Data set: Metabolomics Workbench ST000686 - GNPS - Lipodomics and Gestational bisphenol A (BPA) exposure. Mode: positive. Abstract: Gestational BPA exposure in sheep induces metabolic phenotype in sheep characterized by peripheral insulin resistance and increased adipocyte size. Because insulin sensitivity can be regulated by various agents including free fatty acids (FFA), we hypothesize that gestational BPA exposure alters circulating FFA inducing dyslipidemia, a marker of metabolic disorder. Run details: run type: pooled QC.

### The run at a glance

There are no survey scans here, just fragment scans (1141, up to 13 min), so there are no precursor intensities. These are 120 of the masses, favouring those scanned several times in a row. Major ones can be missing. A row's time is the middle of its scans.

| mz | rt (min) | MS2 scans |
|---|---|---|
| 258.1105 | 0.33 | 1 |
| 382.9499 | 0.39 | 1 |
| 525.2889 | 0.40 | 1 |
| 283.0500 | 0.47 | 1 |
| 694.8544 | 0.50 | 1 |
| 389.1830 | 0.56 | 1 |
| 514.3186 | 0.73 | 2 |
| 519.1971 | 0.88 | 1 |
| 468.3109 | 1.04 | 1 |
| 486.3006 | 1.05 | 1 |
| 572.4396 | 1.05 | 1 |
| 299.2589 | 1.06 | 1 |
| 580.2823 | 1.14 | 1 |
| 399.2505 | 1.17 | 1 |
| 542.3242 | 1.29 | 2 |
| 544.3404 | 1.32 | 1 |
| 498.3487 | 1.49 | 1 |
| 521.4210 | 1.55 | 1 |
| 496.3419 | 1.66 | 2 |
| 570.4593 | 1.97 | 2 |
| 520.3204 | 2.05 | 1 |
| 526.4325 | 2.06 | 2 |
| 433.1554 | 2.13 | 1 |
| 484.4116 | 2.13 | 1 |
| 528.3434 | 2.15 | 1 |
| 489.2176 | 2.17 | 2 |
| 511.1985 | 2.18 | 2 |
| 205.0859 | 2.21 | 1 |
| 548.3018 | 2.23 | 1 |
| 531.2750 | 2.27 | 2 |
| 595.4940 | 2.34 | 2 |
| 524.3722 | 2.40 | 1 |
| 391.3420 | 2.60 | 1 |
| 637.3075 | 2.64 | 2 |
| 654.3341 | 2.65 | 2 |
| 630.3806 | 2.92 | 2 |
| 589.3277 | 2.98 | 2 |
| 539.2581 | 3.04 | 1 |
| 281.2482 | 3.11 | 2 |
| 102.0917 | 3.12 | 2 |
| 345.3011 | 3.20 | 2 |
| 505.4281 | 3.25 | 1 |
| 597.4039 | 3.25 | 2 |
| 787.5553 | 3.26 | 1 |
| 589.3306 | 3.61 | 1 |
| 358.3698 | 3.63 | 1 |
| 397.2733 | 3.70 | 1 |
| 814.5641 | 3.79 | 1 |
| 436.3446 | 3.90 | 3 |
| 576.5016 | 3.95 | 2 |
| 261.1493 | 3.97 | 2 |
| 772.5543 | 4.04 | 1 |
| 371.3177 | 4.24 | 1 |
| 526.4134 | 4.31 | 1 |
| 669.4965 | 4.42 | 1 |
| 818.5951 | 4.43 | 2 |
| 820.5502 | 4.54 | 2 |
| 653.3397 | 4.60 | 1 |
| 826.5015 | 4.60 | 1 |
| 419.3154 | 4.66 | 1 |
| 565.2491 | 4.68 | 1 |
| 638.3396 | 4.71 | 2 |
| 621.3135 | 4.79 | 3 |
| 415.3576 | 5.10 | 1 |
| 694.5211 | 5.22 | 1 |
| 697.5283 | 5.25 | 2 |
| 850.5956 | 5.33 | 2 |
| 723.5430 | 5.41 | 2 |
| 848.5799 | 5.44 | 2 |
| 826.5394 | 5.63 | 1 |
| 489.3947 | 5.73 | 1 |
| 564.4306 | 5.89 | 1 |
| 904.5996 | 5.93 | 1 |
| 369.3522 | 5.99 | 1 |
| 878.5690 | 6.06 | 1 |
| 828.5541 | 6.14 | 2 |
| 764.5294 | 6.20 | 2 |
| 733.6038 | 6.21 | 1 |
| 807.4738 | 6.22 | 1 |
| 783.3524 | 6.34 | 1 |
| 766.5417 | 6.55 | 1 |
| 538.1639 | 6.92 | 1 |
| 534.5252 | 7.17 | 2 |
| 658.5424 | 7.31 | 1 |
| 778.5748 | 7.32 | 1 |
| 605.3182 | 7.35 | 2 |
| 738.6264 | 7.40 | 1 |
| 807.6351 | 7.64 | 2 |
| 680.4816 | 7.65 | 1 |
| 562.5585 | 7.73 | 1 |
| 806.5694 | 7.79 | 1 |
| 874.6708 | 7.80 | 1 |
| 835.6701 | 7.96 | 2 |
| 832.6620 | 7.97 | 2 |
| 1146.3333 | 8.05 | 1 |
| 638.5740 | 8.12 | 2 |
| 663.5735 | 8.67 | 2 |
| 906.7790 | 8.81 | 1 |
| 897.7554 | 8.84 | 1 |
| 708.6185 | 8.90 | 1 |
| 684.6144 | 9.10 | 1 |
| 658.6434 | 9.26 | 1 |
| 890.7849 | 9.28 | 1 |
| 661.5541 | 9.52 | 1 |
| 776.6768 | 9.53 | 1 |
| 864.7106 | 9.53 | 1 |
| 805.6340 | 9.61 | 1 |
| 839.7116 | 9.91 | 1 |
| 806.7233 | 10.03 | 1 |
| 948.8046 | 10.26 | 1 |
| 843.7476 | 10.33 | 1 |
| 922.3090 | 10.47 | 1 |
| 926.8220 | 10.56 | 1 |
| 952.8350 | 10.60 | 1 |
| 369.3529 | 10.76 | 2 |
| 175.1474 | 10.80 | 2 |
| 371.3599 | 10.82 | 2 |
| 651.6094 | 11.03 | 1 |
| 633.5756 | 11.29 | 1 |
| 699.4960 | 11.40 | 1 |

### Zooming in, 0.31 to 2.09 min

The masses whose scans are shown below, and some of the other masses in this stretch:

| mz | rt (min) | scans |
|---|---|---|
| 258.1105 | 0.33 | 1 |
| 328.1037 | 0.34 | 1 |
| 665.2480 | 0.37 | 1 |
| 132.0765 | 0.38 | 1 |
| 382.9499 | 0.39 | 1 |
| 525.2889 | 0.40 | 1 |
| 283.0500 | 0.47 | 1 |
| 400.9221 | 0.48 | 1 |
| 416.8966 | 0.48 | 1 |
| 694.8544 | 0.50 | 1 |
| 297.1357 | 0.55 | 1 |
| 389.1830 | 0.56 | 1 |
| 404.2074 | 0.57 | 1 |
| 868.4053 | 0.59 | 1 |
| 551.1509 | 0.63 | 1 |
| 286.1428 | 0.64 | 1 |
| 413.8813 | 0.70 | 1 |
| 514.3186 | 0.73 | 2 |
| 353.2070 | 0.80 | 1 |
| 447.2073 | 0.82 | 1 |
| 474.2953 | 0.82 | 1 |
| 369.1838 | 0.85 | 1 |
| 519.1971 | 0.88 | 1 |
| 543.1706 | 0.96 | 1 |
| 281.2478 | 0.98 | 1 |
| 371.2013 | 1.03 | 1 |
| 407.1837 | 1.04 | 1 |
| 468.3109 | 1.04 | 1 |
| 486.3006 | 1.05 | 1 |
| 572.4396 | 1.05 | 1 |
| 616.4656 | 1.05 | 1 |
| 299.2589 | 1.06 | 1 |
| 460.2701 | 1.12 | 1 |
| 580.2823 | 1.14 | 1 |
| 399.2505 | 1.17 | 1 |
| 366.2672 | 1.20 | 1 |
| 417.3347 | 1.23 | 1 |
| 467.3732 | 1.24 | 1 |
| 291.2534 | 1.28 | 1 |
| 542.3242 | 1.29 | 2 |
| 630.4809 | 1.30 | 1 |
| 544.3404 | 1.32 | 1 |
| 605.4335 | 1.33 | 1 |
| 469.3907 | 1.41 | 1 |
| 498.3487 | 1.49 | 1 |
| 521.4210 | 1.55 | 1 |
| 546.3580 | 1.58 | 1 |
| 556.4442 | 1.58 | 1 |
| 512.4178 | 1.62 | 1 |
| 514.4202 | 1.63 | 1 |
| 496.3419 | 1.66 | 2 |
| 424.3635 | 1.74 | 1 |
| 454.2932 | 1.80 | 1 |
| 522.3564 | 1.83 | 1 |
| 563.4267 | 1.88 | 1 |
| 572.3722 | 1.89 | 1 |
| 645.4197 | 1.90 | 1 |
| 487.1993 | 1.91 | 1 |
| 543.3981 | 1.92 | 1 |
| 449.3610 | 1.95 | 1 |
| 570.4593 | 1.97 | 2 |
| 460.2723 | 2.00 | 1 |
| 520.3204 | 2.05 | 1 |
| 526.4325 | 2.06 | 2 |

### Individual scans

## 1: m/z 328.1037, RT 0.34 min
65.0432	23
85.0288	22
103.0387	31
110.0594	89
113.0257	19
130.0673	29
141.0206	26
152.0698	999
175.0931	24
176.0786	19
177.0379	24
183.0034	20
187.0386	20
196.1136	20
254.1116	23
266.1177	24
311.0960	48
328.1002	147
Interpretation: Neutral losses: C6H8O6 to 152.0698. Assigned product ions: 152.0698 C8H10NO2+, 110.0594 C6H8NO+. Tentatively Acetaminophen glucuronide, CC(=O)Nc1ccc(OC2OC(C(=O)O)C(O)C(O)C2O)cc1 or a related isomer (C14H17NO8, [M+H]+).

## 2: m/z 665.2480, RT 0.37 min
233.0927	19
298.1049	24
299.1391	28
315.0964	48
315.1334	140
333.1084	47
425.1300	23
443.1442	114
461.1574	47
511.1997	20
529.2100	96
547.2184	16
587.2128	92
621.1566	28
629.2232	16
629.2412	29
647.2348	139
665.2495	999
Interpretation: Neutral losses: H2O to 647.2348, 2 H2O to 629.2232. Candidate ion formulas, none certain: C33H37N4O11+ 0.15.

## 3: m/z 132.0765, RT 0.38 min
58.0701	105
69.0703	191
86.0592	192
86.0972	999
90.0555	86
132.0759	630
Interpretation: The ion is C4H10N3O2+.

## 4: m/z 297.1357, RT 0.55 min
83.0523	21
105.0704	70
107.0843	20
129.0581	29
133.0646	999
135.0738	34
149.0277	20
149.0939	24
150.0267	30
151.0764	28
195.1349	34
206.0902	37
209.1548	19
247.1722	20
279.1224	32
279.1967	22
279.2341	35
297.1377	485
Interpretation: Tentative composition C15H21O6+. A better scan would help confirm this.

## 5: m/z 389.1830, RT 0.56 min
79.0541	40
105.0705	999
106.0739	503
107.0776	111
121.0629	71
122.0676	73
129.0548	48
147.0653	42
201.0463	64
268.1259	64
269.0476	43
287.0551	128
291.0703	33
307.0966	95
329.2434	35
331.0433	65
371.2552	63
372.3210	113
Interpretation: Low-mass fragments fit 105.0705 C8H9+. Candidate ion formulas, none certain: C19H25N4O5+ 0.10.

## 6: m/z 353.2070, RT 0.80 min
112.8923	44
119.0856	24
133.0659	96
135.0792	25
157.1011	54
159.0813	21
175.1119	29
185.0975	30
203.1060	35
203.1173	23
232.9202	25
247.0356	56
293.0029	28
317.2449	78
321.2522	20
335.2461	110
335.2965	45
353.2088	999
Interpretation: Low-mass fragments fit 157.1011 C12H13+, 119.0856 C9H11+.

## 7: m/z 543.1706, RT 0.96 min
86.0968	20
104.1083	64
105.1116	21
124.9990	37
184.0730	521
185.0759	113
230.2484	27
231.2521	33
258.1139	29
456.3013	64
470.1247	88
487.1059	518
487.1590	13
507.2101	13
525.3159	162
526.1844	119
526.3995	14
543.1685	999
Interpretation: Neutral losses: C4H8 to 487.1059. Low-mass fragments fit 104.1083 C5H14NO+.

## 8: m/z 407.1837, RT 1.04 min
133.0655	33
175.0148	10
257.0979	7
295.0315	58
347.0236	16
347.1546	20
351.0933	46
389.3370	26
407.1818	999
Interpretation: The ion is C23H28NaO5+. Another ion of the same compound would help confirm this.

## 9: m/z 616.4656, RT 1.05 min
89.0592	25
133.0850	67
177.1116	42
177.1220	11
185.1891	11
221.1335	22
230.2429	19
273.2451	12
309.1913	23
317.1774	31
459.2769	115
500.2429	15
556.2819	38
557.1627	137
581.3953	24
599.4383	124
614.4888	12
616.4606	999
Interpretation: Neutral losses: NH3 to 599.4383. Fragments: 599.4383 C30H63O11+, 459.2769 C20H43O11+. Likely formula C30H62O11 ([M+NH4]+, ion C30H66NO11+). Class: Organooxygen compounds.
Chance of each structure for C30H62O11 [M+NH4]+: 45% CCCCCCCCCCOCCOCCOCCOCCOCCOCCOCCOCCOCCOCCO; 5% CCCCCCC(CCC)OCCOCCOCCOCCOCCOCCOCCOCCOCCOCCO; 50% something else

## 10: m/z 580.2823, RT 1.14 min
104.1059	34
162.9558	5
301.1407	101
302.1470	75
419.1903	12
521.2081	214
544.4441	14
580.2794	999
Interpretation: Neutral losses: C3H9N to 521.2081. Low-mass fragments fit 104.1059 C5H14NO+.

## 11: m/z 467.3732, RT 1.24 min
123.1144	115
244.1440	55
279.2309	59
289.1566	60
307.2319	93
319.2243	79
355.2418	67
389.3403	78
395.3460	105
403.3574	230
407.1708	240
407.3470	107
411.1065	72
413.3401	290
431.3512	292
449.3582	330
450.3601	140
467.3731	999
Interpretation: Neutral losses: 2 H2O to 431.3512, 3 H2O to 413.3401, CH2O2 + H2O to 403.3574. Fragment formulas: 431.3512 C28H47O3+, 413.3401 C28H45O2+. The ion is C28H51O5+.

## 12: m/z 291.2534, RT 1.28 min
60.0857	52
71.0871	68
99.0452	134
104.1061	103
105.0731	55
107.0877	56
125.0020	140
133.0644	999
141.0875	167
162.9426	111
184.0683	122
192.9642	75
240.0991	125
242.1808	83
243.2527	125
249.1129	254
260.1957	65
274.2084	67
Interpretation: Tentative composition C16H35O4+. The call may need more than this one scan.

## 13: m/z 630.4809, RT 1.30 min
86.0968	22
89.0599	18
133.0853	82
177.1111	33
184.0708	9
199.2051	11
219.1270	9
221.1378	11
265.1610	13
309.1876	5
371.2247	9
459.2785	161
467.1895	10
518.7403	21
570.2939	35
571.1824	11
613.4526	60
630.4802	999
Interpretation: Likely formula C31H64O11 ([M+NH4]+, ion C31H68NO11+). Class: Organooxygen compounds.
Chance of each structure for C31H64O11 [M+NH4]+: 22% CCCCCCCCCCCOCCOCCOCCOCCOCCOCCOCCOCCOCCOCCO; 10% CCCCCC(CCCCC)OCCOCCOCCOCCOCCOCCOCCOCCOCCOCCO; 6% CCCCCCCCCC(C)OCCOCCOCCOCCOCCOCCOCCOCCOCCOCCO (in silico); 62% something else

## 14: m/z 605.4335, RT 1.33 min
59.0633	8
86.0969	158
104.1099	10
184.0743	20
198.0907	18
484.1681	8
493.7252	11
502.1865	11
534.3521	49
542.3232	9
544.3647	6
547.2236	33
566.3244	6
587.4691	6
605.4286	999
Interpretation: Tentative composition C31H62N2O7P+.

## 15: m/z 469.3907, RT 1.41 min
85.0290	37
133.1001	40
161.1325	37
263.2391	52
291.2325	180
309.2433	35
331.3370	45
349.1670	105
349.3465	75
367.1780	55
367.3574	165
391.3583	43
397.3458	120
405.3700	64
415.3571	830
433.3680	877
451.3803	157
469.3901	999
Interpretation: Fragment formulas: 451.3803 C28H51O4+, 433.3680 C28H49O3+, 415.3571 C28H47O2+, 397.3458 C28H45O+, 367.3574 C24H47O2+, 349.3465 C24H45O+. Likely formula C28H52O5 ([M+H]+, ion C28H53O5+).

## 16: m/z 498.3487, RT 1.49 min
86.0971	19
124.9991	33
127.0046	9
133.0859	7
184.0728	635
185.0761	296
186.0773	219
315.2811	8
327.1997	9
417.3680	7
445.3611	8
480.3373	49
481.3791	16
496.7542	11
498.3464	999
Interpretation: Tentative composition C24H51NO7P+. What was isolated is the M+2 isotope of that ion.

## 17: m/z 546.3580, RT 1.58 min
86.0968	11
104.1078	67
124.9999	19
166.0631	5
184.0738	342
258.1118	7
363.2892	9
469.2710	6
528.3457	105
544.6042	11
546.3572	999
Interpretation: [M+H]+ of LPC 20:3, C28H52NO7P (rule-based lipid annotation). The chain is known only by its carbons and double bonds.

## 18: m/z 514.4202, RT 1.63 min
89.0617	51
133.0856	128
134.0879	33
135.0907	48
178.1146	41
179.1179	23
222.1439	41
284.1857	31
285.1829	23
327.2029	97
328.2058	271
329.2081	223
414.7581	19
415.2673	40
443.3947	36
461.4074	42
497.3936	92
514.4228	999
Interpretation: Neutral losses: NH3 to 497.3936. Tentative composition C26H58NO8+. What was isolated is the M+2 isotope of that ion.

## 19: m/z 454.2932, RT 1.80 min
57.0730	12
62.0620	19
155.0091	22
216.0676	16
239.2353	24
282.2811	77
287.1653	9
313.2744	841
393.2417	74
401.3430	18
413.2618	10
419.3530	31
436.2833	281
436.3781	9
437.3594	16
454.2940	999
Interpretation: Assigned ions: 436.2833 C21H43NO6P+, 313.2744 C19H37O3+. LPE 16:0, C21H44NO7P, [M+H]+; lysophosphatidylethanolamine by its class-specific fragments. Branching and the place of the chain on the backbone are not determined.

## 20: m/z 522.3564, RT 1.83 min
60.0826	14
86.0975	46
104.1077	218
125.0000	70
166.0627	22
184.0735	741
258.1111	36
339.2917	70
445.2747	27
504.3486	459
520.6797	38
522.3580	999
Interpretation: [M+H]+ of LPC 18:1, C26H52NO7P (rule-based lipid annotation).

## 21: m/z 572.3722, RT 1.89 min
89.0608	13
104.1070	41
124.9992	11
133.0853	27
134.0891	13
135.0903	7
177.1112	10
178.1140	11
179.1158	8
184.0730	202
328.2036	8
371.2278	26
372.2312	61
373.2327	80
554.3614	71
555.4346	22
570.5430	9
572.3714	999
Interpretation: Fragment formulas: 554.3614 C30H53NO6P+, 373.2327 C16H38O7P+, 372.2312 C19H35NO4P+, 184.0730 C5H15NO4P+. [M+H]+ of LPC 22:4, C30H54NO7P (rule-based lipid annotation). The chain is known only by its carbons and double bonds.

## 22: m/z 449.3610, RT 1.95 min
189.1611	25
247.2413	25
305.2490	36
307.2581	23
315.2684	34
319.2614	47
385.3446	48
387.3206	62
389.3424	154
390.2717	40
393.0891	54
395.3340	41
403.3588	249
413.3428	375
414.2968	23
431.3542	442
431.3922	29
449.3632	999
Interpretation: Formula C28H48O4 ([M+H]+), rings plus double bonds: 5. No structure assigned.

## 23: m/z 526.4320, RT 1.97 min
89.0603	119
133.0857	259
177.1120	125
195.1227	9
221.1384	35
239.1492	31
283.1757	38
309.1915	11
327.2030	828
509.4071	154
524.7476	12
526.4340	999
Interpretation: Likely formula C27H56O8 ([M+NH4]+, ion C27H60NO8+). Class: Organooxygen compounds.

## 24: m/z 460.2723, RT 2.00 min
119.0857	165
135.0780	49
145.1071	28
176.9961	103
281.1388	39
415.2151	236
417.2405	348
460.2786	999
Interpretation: Neutral losses: C2H7N to 415.2151. Low-mass fragments fit 119.0857 C9H11+.

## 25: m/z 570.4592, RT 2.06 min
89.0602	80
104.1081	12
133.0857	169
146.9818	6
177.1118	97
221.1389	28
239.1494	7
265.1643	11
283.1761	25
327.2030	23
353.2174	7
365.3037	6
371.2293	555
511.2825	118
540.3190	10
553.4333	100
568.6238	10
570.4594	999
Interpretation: Likely formula C29H60O9 ([M+NH4]+, ion C29H64NO9+). Class: Organooxygen compounds.
Chance of each structure for C29H60O9 [M+NH4]+: 23% CCCCCCCCCCCC(C)OCCOCCOCCOCCOCCOCCOCCOCCO; 6% CCCCCCCCCCCCCOCCOCCOCCOCCOCCOCCOCCOCCO; 3% CCCCCCC(CCCCCC)OCCOCCOCCOCCOCCOCCOCCOCCO (in silico); 68% something else

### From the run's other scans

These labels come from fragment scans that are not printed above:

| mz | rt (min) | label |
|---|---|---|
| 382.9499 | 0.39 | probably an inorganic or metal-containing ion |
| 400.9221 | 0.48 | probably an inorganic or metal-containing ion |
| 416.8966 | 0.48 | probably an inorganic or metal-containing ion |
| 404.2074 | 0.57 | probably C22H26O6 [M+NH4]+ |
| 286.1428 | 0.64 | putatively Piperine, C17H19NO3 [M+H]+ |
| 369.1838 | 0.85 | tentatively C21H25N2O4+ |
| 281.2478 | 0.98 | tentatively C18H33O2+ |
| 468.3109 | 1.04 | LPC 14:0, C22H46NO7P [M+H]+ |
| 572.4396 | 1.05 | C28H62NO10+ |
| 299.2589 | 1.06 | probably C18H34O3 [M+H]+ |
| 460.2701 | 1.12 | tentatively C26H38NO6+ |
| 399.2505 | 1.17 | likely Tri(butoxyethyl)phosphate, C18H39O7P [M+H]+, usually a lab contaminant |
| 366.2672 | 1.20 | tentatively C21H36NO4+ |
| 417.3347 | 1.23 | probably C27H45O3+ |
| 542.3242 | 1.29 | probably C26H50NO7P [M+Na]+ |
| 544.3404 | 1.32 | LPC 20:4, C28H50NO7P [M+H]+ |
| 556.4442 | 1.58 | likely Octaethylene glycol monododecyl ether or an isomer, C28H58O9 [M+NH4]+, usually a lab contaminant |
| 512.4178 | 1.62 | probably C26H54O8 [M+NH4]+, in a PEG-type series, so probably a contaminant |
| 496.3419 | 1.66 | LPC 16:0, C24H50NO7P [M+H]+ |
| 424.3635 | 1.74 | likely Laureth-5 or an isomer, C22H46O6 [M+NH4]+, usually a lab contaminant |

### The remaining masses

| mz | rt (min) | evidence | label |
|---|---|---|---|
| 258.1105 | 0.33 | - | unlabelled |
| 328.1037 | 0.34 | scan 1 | tentatively Acetaminophen glucuronide or an isomer, C14H17NO8 [M+H]+ |
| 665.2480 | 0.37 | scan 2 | unlabelled |
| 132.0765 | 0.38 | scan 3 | probably C4H10N3O2+ |
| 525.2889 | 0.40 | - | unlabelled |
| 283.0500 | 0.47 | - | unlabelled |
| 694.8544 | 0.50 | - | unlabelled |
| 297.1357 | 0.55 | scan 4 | tentatively C15H21O6+ |
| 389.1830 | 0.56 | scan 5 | unlabelled |
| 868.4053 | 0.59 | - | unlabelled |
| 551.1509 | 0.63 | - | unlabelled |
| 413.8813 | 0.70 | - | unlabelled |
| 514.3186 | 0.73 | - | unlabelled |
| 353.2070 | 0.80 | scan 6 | unlabelled |
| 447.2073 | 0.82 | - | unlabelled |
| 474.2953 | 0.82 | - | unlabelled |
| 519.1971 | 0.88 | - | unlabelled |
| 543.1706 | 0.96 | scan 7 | unlabelled |
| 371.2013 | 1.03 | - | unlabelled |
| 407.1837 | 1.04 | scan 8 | probably C23H28NaO5+ |
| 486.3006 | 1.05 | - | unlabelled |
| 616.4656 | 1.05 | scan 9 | probably C30H62O11 [M+NH4]+ |
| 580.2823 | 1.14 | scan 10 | unlabelled |
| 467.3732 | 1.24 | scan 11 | probably C28H51O5+ |
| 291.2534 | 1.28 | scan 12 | tentatively C16H35O4+ |
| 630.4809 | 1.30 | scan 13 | probably C31H64O11 [M+NH4]+ |
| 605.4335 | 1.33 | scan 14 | tentatively C31H62N2O7P+ |
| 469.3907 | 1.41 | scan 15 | probably C28H52O5 [M+H]+ |
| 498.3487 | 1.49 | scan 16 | perhaps an isotope peak of C24H51NO7P+ |
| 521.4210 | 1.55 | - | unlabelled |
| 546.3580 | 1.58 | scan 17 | LPC 20:3, C28H52NO7P [M+H]+ |
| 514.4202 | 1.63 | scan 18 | perhaps an isotope peak of C26H58NO8+ |
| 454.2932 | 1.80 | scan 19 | LPE 16:0, C21H44NO7P [M+H]+ |
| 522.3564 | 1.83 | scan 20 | LPC 18:1, C26H52NO7P [M+H]+ |
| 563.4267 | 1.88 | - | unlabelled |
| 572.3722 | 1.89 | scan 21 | LPC 22:4, C30H54NO7P [M+H]+ |
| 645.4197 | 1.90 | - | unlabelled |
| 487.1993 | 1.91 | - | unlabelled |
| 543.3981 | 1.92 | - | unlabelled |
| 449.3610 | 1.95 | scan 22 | probably C28H48O4 [M+H]+ |
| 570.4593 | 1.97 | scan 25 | probably C29H60O9 [M+NH4]+, in a PEG-type series, so probably a contaminant |
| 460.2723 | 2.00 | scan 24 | unlabelled |
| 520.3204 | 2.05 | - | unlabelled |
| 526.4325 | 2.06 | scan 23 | probably C27H56O8 [M+NH4]+, in a PEG-type series, so probably a contaminant |